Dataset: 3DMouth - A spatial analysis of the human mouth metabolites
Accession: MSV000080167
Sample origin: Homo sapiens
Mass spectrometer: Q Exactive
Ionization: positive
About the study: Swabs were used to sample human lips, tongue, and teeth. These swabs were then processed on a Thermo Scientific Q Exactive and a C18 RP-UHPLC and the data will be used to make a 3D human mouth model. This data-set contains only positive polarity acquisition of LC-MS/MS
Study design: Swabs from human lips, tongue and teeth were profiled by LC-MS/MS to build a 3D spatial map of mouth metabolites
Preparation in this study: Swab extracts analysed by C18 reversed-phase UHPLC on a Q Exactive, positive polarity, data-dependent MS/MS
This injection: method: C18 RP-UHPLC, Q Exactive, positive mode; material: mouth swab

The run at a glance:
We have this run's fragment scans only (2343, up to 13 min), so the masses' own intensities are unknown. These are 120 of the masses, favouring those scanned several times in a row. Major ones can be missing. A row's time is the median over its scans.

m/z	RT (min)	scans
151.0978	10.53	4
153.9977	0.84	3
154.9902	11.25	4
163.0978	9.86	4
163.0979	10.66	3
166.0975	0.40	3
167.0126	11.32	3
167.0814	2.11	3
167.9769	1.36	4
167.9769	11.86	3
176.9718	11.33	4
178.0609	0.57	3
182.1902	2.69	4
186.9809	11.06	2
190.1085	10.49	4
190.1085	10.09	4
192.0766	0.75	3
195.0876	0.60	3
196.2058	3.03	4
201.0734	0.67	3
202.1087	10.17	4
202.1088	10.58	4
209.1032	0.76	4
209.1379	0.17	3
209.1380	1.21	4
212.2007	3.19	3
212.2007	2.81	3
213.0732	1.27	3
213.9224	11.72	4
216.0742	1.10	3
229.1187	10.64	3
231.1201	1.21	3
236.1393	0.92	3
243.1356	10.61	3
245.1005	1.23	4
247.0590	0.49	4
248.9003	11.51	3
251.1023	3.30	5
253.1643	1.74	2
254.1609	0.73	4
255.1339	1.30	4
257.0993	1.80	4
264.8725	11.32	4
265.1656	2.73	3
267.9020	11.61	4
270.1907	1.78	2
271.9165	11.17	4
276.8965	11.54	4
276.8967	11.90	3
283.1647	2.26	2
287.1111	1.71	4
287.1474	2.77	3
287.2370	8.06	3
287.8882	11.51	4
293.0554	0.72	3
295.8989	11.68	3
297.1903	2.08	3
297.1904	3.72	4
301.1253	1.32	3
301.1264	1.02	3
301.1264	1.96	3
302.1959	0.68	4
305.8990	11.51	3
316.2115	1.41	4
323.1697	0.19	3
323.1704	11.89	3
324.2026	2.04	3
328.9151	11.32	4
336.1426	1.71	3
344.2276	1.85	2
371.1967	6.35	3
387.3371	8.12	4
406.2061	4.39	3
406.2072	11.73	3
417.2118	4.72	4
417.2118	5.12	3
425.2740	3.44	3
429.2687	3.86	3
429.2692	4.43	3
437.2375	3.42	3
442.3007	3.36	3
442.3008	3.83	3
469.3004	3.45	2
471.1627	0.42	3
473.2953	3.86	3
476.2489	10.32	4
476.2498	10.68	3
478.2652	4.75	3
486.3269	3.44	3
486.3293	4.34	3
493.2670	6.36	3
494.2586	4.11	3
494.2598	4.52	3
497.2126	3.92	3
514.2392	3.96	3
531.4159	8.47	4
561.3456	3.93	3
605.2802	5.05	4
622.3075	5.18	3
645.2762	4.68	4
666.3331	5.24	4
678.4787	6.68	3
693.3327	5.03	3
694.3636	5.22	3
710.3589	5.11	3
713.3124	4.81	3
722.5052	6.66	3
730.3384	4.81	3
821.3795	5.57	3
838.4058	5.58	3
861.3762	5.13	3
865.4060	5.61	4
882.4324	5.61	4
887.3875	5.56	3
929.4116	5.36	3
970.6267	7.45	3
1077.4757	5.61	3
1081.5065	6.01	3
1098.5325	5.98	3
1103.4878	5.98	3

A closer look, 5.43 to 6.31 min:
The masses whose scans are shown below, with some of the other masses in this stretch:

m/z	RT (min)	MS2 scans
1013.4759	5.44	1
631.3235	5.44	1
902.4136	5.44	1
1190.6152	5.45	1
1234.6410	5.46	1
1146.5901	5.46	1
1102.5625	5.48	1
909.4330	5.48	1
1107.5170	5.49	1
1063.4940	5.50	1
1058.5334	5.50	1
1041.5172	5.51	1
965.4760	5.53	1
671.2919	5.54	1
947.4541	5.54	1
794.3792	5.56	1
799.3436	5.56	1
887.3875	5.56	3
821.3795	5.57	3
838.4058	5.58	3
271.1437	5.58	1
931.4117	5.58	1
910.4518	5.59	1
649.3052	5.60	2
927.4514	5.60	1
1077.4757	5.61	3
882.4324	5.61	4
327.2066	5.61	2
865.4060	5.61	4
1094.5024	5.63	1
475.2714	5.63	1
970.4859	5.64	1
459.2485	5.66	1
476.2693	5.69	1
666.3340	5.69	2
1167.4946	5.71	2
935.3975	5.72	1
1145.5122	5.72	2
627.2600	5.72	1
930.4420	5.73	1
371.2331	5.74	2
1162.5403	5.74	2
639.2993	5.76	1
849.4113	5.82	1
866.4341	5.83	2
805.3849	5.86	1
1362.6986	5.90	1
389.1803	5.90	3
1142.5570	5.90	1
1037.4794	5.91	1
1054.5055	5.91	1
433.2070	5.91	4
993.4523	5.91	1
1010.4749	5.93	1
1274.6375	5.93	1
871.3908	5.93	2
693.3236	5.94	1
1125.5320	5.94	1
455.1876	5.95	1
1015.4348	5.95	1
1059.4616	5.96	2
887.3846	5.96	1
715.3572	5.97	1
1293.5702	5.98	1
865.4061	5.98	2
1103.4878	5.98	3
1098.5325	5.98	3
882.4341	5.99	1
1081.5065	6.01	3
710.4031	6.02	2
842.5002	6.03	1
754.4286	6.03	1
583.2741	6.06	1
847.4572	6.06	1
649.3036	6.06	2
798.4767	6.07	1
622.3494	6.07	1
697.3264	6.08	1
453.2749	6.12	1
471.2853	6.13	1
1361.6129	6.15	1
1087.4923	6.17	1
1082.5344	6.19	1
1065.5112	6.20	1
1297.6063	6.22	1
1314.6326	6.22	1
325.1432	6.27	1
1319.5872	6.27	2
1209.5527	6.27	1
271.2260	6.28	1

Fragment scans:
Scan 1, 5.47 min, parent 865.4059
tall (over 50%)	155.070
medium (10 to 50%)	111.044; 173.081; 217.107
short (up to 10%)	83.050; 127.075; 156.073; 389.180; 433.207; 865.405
Tentative composition C40H65O20+.
Fragment ions: m/z 83.050 C5H7O+; m/z 111.044 C6H7O2+; m/z 127.075 C7H11O2+; m/z 173.081 C8H13O4+; m/z 217.107 C10H17O5+; m/z 389.180 C18H29O9+; m/z 433.207 C20H33O10+; m/z 865.405 C40H65O20+ (precursor)

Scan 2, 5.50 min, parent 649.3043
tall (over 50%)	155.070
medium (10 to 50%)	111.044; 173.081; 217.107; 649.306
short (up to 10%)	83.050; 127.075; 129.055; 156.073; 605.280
Tentative composition C30H49O15+.
Chance of each structure for C30H48O15 [M+H]+: O=C1CCCCC(=O)OCCOCCOC(=O)CCCCC(=O)OCCOCCOC(=O)CCCCC(=O)OCCOCCO1 (in silico) 0.22; none of these 0.78
Fragment ions: m/z 83.050 C5H7O+; m/z 111.044 C6H7O2+; m/z 127.075 C7H11O2+; m/z 129.055 C6H9O3+; m/z 173.081 C8H13O4+; m/z 217.107 C10H17O5+; m/z 605.280 C28H45O14+ (loss of C2H4O); m/z 649.306 C30H49O15+ (precursor)

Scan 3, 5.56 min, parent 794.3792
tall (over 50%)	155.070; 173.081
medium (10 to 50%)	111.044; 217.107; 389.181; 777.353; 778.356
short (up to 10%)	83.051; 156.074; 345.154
Tentative composition C36H60NO18+.
Fragment ions: m/z 83.051 C5H7O+; m/z 111.044 C6H7O2+; m/z 173.081 C8H13O4+; m/z 217.107 C10H17O5+; m/z 345.154 C16H25O8+; m/z 389.181 C18H29O9+; m/z 777.353 C36H57O18+ (loss of NH3)

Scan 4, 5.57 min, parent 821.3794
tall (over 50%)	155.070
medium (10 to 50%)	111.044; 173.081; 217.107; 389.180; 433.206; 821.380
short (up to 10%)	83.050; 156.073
Tentative composition C38H61O19+.
Chance of each structure for C38H60O19 [M+H]+: O=C1CCCCC(=O)OCCOCCOC(=O)CCCCC(=O)OCCOC(=O)CCCCC(=O)OCCOCCOC(=O)CCCCC(=O)OCCOCCO1 (in silico) 0.18; none of these 0.82
Fragment ions: m/z 83.050 C5H7O+; m/z 111.044 C6H7O2+; m/z 173.081 C8H13O4+; m/z 217.107 C10H17O5+; m/z 389.180 C18H29O9+; m/z 433.206 C20H33O10+; m/z 821.380 C38H61O19+ (precursor)

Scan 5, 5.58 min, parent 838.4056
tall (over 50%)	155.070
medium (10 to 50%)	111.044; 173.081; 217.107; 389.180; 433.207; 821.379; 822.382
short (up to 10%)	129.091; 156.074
C38H64NO19+; most likely C38H60O19 as [M+NH4]+. No structure assigned.
Fragment ions: m/z 111.044 C6H7O2+; m/z 129.091 C7H13O2+; m/z 173.081 C8H13O4+; m/z 217.107 C10H17O5+; m/z 389.180 C18H29O9+; m/z 433.207 C20H33O10+; m/z 821.379 C38H61O19+ (loss of NH3)

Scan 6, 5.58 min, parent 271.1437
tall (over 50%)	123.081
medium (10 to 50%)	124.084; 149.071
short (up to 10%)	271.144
C16H19N2O2+; most likely C16H18N2O2 as [M+H]+. No structure assigned.
Fragment ions: m/z 123.081 C8H11O+; m/z 149.071 C8H9N2O+; m/z 271.144 C16H19N2O2+ (precursor)

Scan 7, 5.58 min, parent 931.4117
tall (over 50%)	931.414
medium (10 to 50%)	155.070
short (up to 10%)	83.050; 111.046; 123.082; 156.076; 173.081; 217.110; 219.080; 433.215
Low-mass fragments fit 83.050 C5H7O+.

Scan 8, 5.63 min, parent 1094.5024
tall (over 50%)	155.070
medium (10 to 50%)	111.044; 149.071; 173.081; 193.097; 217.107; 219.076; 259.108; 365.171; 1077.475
Mass differences fit NH3 to 1077.475.

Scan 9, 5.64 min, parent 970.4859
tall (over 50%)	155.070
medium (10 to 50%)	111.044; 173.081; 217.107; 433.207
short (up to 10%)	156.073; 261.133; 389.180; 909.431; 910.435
Tentative composition C44H76NO22+.
Fragment ions: m/z 111.044 C6H7O2+; m/z 173.081 C8H13O4+; m/z 217.107 C10H17O5+; m/z 261.133 C12H21O6+; m/z 389.180 C18H29O9+; m/z 433.207 C20H33O10+; m/z 909.431 C42H69O21+ (loss of C2H7NO); m/z 910.435 C41H68NO21+ (loss of C3H8O)

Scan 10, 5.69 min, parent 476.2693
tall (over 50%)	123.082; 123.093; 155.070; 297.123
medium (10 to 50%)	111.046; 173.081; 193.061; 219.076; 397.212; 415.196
Low-mass fragments fit 123.093 C7H11N2+.

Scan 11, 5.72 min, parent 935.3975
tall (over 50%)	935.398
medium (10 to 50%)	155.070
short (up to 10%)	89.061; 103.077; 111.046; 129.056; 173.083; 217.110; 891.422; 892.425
Low-mass fragments fit 129.056 C6H9O3+, 111.046 C6H7O2+, 103.077 C5H11O2+, 89.061 C4H9O2+. Often a marker: 89.061 (polyethylene glycol unit); isomers are possible.

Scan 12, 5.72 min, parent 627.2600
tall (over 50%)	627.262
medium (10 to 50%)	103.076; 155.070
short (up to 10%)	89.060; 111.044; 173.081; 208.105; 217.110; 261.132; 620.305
Tentative composition C28H44NaO14+. Another ion of the same compound would help confirm this.
Fragment ions: m/z 89.060 C4H9O2+; m/z 103.076 C5H11O2+; m/z 111.044 C6H7O2+; m/z 173.081 C8H13O4+; m/z 627.262 C28H44NaO14+ (precursor)

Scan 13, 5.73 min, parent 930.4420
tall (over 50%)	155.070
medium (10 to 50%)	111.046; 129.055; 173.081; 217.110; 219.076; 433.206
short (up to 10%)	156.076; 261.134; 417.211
Tentative composition C43H68N3O19+.
Fragment ions: m/z 129.055 C6H9O3+; m/z 173.081 C8H13O4+; m/z 217.110 C13H15NO2+•; m/z 219.076 C11H11N2O3+; m/z 261.134 C12H21O6+

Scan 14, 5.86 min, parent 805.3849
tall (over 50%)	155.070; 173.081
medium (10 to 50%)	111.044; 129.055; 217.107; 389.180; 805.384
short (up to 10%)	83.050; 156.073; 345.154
C38H61O18+; most likely C38H60O18 as [M+H]+. No structure assigned.
Fragment ions: m/z 83.050 C5H7O+; m/z 111.044 C6H7O2+; m/z 129.055 C6H9O3+; m/z 173.081 C8H13O4+; m/z 217.107 C10H17O5+; m/z 345.154 C16H25O8+; m/z 389.180 C18H29O9+; m/z 805.384 C38H61O18+ (precursor)

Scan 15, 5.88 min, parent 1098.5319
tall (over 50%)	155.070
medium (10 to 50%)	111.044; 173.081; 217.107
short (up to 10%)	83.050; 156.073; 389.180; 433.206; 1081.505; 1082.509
C50H84NO25+; most likely C50H80O25 as [M+NH4]+. No structure assigned.
Fragment ions: m/z 83.050 C5H7O+; m/z 111.044 C6H7O2+; m/z 173.081 C8H13O4+; m/z 217.107 C10H17O5+; m/z 389.180 C18H29O9+; m/z 433.206 C20H33O10+; m/z 1081.505 C50H81O25+ (loss of NH3); m/z 1082.509 C49H80NO25+ (loss of CH4)

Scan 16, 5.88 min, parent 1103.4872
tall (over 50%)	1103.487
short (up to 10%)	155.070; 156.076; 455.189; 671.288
Appears at about the same time as scan 15, and together they fit one molecule, C50H80O25, as [M+NH4]+ there and [M+Na]+ here. Going by this scan only: Tentative composition C52H79O25+. A better scan would help confirm this.
Chance of each structure for C52H78O25 [M+H]+: COCC1OC(OC2C(COCc3ccccc3)OC(C)C(OC)C2OC)C(OC)C(OC)C1OC1OC(CO)C(OC2OC(CO)C(OC3OC4COC(c5ccccc5)OC4C(O)C3O)C(O)C2O)C(OC)C1OC 0.11; none of these 0.89
Fragment ions: m/z 455.189 C29H27O5+; m/z 671.288 C32H47O15+; m/z 1103.487 C52H79O25+ (precursor)

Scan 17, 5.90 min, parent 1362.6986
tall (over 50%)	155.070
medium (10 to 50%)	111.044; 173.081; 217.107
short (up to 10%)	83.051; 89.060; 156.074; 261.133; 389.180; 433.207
Low-mass fragments fit 89.060 C4H9O2+, 83.051 C5H7O+.

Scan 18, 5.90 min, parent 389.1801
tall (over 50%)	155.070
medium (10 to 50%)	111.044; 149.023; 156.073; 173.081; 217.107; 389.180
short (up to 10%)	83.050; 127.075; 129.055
[M+H]+ of C18H28O9; best candidate, uncertain: 1,4,7,14,17-pentaoxacyclotricosane-8,13,18,23-tetrone, O=C1CCCCC(=O)OCCOC(=O)CCCCC(=O)OCCOCCO1.
Chance of each structure for C18H28O9 [M+H]+: 1,4,7,14,17-pentaoxacyclotricosane-8,13,18,23-tetrone, O=C1CCCCC(=O)OCCOC(=O)CCCCC(=O)OCCOCCO1 0.65; none of these 0.35
Fragment ions: m/z 83.050 C5H7O+; m/z 111.044 C6H7O2+; m/z 127.075 C7H11O2+; m/z 129.055 C6H9O3+; m/z 149.023 C8H5O3+; m/z 173.081 C8H13O4+; m/z 217.107 C10H17O5+; m/z 389.180 C18H29O9+ (precursor)

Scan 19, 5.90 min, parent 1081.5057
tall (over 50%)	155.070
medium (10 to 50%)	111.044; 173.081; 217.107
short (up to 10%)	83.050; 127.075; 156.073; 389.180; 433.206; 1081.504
Elutes with scan 15, and the two masses fit one molecule, C50H80O25, as [M+NH4]+ there and [M+H]+ here. So this ion is probably C50H81O25+.
Fragment ions: m/z 83.050 C5H7O+; m/z 111.044 C6H7O2+; m/z 127.075 C7H11O2+; m/z 173.081 C8H13O4+; m/z 217.107 C10H17O5+; m/z 389.180 C18H29O9+; m/z 433.206 C20H33O10+; m/z 1081.504 C50H81O25+ (precursor)

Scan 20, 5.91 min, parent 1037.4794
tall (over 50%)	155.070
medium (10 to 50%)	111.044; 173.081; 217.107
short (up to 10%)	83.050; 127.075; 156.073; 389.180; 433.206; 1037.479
C48H77O24+; most likely C48H76O24 as [M+H]+. No structure assigned.
Fragment ions: m/z 83.050 C5H7O+; m/z 111.044 C6H7O2+; m/z 127.075 C7H11O2+; m/z 173.081 C8H13O4+; m/z 217.107 C10H17O5+; m/z 389.180 C18H29O9+; m/z 433.206 C20H33O10+; m/z 1037.479 C48H77O24+ (precursor)

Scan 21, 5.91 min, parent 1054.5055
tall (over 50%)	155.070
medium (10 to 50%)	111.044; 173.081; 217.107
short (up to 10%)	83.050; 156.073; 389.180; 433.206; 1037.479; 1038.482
Elutes with scan 20, and together they fit one molecule, C48H76O24, as [M+H]+ there and [M+NH4]+ here. So this ion is probably C48H80NO24+.
Fragment ions: m/z 83.050 C5H7O+; m/z 111.044 C6H7O2+; m/z 173.081 C8H13O4+; m/z 217.107 C10H17O5+; m/z 389.180 C18H29O9+; m/z 433.206 C20H33O10+; m/z 1037.479 C48H77O24+ (loss of NH3); m/z 1038.482 C47H76NO24+ (loss of CH4)

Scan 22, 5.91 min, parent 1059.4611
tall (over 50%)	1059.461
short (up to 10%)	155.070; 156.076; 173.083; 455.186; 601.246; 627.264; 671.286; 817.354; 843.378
Comes out with scan 20, and together they fit one molecule, C48H76O24, as [M+H]+ there and [M+Na]+ here. That would make the ion C48H76NaO24+.
Fragment ions: m/z 601.246 C26H42NaO14+; m/z 671.286 C30H48NaO15+; m/z 843.378 C33H63O24+; m/z 1059.461 C48H76NaO24+ (precursor)

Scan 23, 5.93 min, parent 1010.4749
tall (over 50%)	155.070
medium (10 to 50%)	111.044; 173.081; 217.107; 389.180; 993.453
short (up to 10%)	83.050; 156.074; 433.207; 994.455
Tentative composition C46H76NO23+.
Fragment ions: m/z 83.050 C5H7O+; m/z 111.044 C6H7O2+; m/z 173.081 C8H13O4+; m/z 217.107 C10H17O5+; m/z 389.180 C18H29O9+; m/z 433.207 C20H33O10+; m/z 993.453 C46H73O23+ (loss of NH3); m/z 994.455 C45H72NO23+ (loss of CH4)

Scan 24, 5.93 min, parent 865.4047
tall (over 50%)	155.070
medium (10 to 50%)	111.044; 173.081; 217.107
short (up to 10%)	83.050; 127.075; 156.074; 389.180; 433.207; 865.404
Tentative composition C40H65O20+.
Fragment ions: m/z 83.050 C5H7O+; m/z 111.044 C6H7O2+; m/z 127.075 C7H11O2+; m/z 173.081 C8H13O4+; m/z 217.107 C10H17O5+; m/z 389.180 C18H29O9+; m/z 433.207 C20H33O10+; m/z 865.404 C40H65O20+ (precursor)

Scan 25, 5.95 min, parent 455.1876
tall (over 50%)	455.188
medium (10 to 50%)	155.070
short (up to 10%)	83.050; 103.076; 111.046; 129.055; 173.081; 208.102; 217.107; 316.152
[2M+Na]+ of C10H16O5; best candidate, uncertain: Lactone G (AA-DEG), O=C1CCCCC(=O)OCCOCCO1. Another ion of the same compound would help confirm this.
Fragment ions: m/z 83.050 C5H7O+; m/z 103.076 C5H11O2+; m/z 111.046 C6H7O2+; m/z 129.055 C6H9O3+; m/z 173.081 C8H13O4+; m/z 455.188 C20H32NaO10+ (precursor)

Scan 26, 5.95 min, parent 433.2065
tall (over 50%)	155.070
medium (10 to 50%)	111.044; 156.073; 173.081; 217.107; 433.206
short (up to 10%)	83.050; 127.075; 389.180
[M+H]+ of C20H32O10; best candidate, uncertain: 1,4,7,14,17,20-hexaoxacyclohexacosane-8,13,21,26-tetrone, O=C1CCCCC(=O)OCCOCCOC(=O)CCCCC(=O)OCCOCCO1.
Chance of each structure for C20H32O10 [M+H]+: 1,4,7,14,17,20-hexaoxacyclohexacosane-8,13,21,26-tetrone, O=C1CCCCC(=O)OCCOCCOC(=O)CCCCC(=O)OCCOCCO1 0.67; none of these 0.33
Fragment ions: m/z 83.050 C5H7O+; m/z 111.044 C6H7O2+; m/z 127.075 C7H11O2+; m/z 173.081 C8H13O4+; m/z 217.107 C10H17O5+; m/z 389.180 C18H29O9+ (loss of C2H4O); m/z 433.206 C20H33O10+ (precursor)

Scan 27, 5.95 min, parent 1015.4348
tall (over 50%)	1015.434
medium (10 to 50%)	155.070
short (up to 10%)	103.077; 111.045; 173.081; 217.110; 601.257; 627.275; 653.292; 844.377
Low-mass fragments fit 111.045 C6H7O2+.

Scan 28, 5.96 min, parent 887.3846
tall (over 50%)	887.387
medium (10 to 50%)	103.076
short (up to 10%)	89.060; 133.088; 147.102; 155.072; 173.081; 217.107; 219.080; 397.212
C40H64NaO20+; most likely C40H64O20 as [M+Na]+. No structure assigned. Another ion of the same compound would help confirm this.
Fragment ions: m/z 89.060 C4H9O2+; m/z 103.076 C5H11O2+; m/z 147.102 C7H15O3+; m/z 173.081 C8H13O4+; m/z 887.387 C40H64NaO20+ (precursor)

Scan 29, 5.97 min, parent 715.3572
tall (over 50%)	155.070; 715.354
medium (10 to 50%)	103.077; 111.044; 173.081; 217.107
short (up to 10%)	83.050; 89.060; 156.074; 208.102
Low-mass fragments fit 103.077 C5H11O2+, 89.060 C4H9O2+.

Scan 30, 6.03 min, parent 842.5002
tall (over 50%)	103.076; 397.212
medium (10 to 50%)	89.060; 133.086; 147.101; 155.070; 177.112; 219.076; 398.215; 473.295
Low-mass fragments fit 89.060 C4H9O2+. Often a marker: 89.060 (polyethylene glycol unit); isomers are possible.

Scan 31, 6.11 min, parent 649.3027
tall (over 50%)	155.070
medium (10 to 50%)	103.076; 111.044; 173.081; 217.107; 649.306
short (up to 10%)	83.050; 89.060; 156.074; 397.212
Tentative composition C30H49O15+.
Chance of each structure for C30H48O15 [M+H]+: O=C1CCCCC(=O)OCCOCCOC(=O)CCCCC(=O)OCCOCCOC(=O)CCCCC(=O)OCCOCCO1 (in silico) 0.22; none of these 0.78
Fragment ions: m/z 83.050 C5H7O+; m/z 89.060 C4H9O2+; m/z 103.076 C5H11O2+; m/z 111.044 C6H7O2+; m/z 173.081 C8H13O4+; m/z 217.107 C10H17O5+; m/z 649.306 C30H49O15+ (precursor)

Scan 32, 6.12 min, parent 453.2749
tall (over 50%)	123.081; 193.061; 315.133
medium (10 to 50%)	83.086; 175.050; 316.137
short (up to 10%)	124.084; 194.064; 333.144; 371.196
Tentative composition C27H37N2O4+.
Fragment ions: m/z 83.086 C6H11+; m/z 123.081 C8H11O+; m/z 175.050 C9H7N2O2+; m/z 193.061 C9H9N2O3+; m/z 315.133 C17H19N2O4+; m/z 371.196 C21H27N2O4+ (loss of C6H10)

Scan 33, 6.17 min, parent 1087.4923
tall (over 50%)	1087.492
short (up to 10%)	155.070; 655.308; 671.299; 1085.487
Tentative composition C50H80NaO24+. Another ion of the same compound would help confirm this.
Fragment ions: m/z 671.299 C25H51O20+

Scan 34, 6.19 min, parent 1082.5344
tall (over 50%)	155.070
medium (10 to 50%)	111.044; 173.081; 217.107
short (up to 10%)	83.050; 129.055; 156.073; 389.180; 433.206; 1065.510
Tentative composition C50H84NO24+. Another ion of the same compound would help confirm this.
Fragment ions: m/z 83.050 C5H7O+; m/z 111.044 C6H7O2+; m/z 129.055 C6H9O3+; m/z 173.081 C8H13O4+; m/z 217.107 C10H17O5+; m/z 389.180 C18H29O9+; m/z 433.206 C20H33O10+; m/z 1065.510 C50H81O24+ (loss of NH3)

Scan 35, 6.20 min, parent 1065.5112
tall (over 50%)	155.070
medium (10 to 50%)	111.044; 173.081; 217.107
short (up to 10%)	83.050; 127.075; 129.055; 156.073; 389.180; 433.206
Tentative composition C50H81O24+.
Fragment ions: m/z 83.050 C5H7O+; m/z 111.044 C6H7O2+; m/z 127.075 C7H11O2+; m/z 129.055 C6H9O3+; m/z 173.081 C8H13O4+; m/z 217.107 C10H17O5+; m/z 389.180 C18H29O9+; m/z 433.206 C20H33O10+

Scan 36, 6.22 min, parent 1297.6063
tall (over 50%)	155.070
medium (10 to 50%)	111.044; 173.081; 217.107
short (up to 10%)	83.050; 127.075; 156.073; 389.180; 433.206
Tentative composition C60H97O30+.
Fragment ions: m/z 83.050 C5H7O+; m/z 111.044 C6H7O2+; m/z 127.075 C7H11O2+; m/z 173.081 C8H13O4+; m/z 217.107 C10H17O5+; m/z 389.180 C18H29O9+; m/z 433.206 C20H33O10+

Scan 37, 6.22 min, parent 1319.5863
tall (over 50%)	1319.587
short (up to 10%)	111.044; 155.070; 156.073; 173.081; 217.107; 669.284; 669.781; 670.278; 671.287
C60H96NaO30+; most likely C30H48O15 as [2M+Na]+. No structure assigned. Likely class: Carboxylic acids and derivatives. Another ion of the same compound would help confirm this.
Fragment ions: m/z 111.044 C6H7O2+; m/z 173.081 C8H13O4+; m/z 1319.587 C60H96NaO30+ (precursor)

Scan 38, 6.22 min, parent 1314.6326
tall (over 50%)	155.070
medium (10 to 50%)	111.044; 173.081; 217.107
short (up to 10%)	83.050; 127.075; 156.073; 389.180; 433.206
Appears at about the same time as scan 37, and the two masses fit one molecule, C30H48O15, as [2M+Na]+ there and [2M+NH4]+ here. That would make the ion C60H100NO30+.
Fragment ions: m/z 83.050 C5H7O+; m/z 111.044 C6H7O2+; m/z 127.075 C7H11O2+; m/z 173.081 C8H13O4+; m/z 217.107 C10H17O5+; m/z 389.180 C18H29O9+; m/z 433.206 C20H33O10+

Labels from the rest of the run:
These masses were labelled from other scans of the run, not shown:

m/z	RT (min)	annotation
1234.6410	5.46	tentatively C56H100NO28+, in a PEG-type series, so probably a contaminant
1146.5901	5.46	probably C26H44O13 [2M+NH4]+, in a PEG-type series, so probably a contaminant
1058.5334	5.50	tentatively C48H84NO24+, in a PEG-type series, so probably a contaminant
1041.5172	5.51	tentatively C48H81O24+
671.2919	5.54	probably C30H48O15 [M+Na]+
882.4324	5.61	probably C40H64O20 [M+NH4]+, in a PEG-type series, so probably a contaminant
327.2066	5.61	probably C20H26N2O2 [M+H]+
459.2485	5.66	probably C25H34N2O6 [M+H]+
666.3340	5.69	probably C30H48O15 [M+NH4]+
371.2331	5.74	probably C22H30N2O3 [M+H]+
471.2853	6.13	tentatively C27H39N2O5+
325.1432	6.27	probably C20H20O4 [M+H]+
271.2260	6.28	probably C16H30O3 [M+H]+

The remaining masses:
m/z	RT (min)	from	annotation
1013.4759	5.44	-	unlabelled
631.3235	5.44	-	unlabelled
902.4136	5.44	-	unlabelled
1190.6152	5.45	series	likely a PEG-type polymer or detergent, one of a series 44.026 Da apart in neutral mass
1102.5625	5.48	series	likely a PEG-type polymer or detergent, one of a series 44.026 Da apart in neutral mass
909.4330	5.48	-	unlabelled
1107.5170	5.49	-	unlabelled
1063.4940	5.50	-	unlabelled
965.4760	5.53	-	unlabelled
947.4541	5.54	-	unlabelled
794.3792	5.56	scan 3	tentatively C36H60NO18+, in a PEG-type series, so probably a contaminant
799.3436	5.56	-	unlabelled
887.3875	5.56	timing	probably [M+Na]+ of the molecule that gives 882.4324 (C40H64O20), in a PEG-type series, so probably a contaminant
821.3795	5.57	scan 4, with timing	probably [M+H]+ of the molecule that gives 838.4058 (C38H60O19), in a PEG-type series, so probably a contaminant
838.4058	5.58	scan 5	probably C38H60O19 [M+NH4]+, in a PEG-type series, so probably a contaminant
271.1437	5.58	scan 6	probably C16H18N2O2 [M+H]+
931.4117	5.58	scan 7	unlabelled
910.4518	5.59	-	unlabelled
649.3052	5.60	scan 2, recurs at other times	tentatively C30H49O15+ (perhaps background, or a peak's tail)
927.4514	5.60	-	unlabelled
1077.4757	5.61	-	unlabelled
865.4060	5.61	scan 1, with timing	probably [M+H]+ of the molecule that gives 882.4324 (C40H64O20), in a PEG-type series, so probably a contaminant
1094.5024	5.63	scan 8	unlabelled
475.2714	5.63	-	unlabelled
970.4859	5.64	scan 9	tentatively C44H76NO22+, in a PEG-type series, so probably a contaminant
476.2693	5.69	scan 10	unlabelled
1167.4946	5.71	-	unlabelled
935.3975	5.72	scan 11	unlabelled
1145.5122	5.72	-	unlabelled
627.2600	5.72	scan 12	tentatively C28H44NaO14+
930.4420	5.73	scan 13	tentatively C43H68N3O19+
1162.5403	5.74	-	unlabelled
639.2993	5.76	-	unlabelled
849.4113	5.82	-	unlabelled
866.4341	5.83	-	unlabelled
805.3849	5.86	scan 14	probably C38H60O18 [M+H]+
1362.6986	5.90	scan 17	unlabelled
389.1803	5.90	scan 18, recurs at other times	tentatively 1,4,7,14,17-pentaoxacyclotricosane-8,13,18,23-tetrone, C18H28O9 [M+H]+, usually a lab contaminant (perhaps background, or a peak's tail)
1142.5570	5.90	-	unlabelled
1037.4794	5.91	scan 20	probably C48H76O24 [M+H]+
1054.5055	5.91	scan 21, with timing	probably [M+NH4]+ of the molecule that gives 1037.4794 (C48H76O24)
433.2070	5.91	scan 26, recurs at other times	tentatively 1,4,7,14,17,20-hexaoxacyclohexacosane-8,13,21,26-tetrone, C20H32O10 [M+H]+, usually a lab contaminant (perhaps background, or a peak's tail)
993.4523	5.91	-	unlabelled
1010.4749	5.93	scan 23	tentatively C46H76NO23+
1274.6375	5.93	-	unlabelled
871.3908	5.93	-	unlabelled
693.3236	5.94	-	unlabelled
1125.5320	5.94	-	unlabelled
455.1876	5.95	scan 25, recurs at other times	tentatively Lactone G (AA-DEG), C10H16O5 [2M+Na]+, usually a lab contaminant (perhaps background, or a peak's tail)
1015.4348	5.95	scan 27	unlabelled
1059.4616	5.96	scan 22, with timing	probably [M+Na]+ of the molecule that gives 1037.4794 (C48H76O24)
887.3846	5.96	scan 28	probably C40H64O20 [M+Na]+
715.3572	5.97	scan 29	unlabelled
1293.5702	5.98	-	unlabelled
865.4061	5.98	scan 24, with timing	probably [M+H]+ of the molecule that gives 887.3846 (C40H64O20)
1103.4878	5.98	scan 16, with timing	tentatively C52H79O25+, though it may just be [M+Na]+ of the molecule that gives 1098.5325 (C50H80O25)
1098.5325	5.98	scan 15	probably C50H80O25 [M+NH4]+
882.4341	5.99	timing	probably [M+NH4]+ of the molecule that gives 887.3846 (C40H64O20)
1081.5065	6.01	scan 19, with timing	probably [M+H]+ of the molecule that gives 1098.5325 (C50H80O25)
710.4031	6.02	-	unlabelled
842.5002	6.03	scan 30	unlabelled
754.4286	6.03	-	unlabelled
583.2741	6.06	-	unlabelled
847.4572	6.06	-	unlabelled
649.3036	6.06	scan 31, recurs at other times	tentatively C30H49O15+ (perhaps background, or a peak's tail)
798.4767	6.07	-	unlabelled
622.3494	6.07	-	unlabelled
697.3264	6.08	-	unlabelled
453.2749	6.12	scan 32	tentatively C27H37N2O4+
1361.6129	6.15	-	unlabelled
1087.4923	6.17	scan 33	tentatively C50H80NaO24+
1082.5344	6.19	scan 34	tentatively C50H84NO24+
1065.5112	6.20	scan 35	tentatively C50H81O24+
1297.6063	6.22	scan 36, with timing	probably [2M+H]+ of the molecule that gives 1314.6326 (C30H48O15)
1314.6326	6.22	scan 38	probably C30H48O15 [2M+NH4]+
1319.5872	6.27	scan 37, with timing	probably [2M+Na]+ of the molecule that gives 1314.6326 (C30H48O15)
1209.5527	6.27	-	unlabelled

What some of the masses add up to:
- At 5.58 min, 2 masses probably come from one molecule, C38H60O19, in a PEG-type series, so probably a contaminant: 838.4058 [M+NH4]+ and 821.3795 [M+H]+.
- At 5.61 min, 3 masses probably come from one molecule, C40H64O20, in a PEG-type series, so probably a contaminant: 882.4324 [M+NH4]+, 865.4060 [M+H]+ and 887.3875 [M+Na]+.
- At 5.91 min, 3 masses probably come from one molecule, C48H76O24: 1037.4794 [M+H]+, 1059.4616 [M+Na]+ and 1054.5055 [M+NH4]+.
- At 5.96 min, 3 masses probably come from one molecule, C40H64O20: 887.3846 [M+Na]+, 865.4061 [M+H]+ and 882.4341 [M+NH4]+.
- At 5.98 min, 2 masses probably come from one molecule, C50H80O25: 1098.5325 [M+NH4]+ and 1081.5065 [M+H]+.
- At 6.22 min, 3 masses probably come from one molecule, C30H48O15: 1314.6326 [2M+NH4]+, 1297.6063 [2M+H]+ and 1319.5872 [2M+Na]+.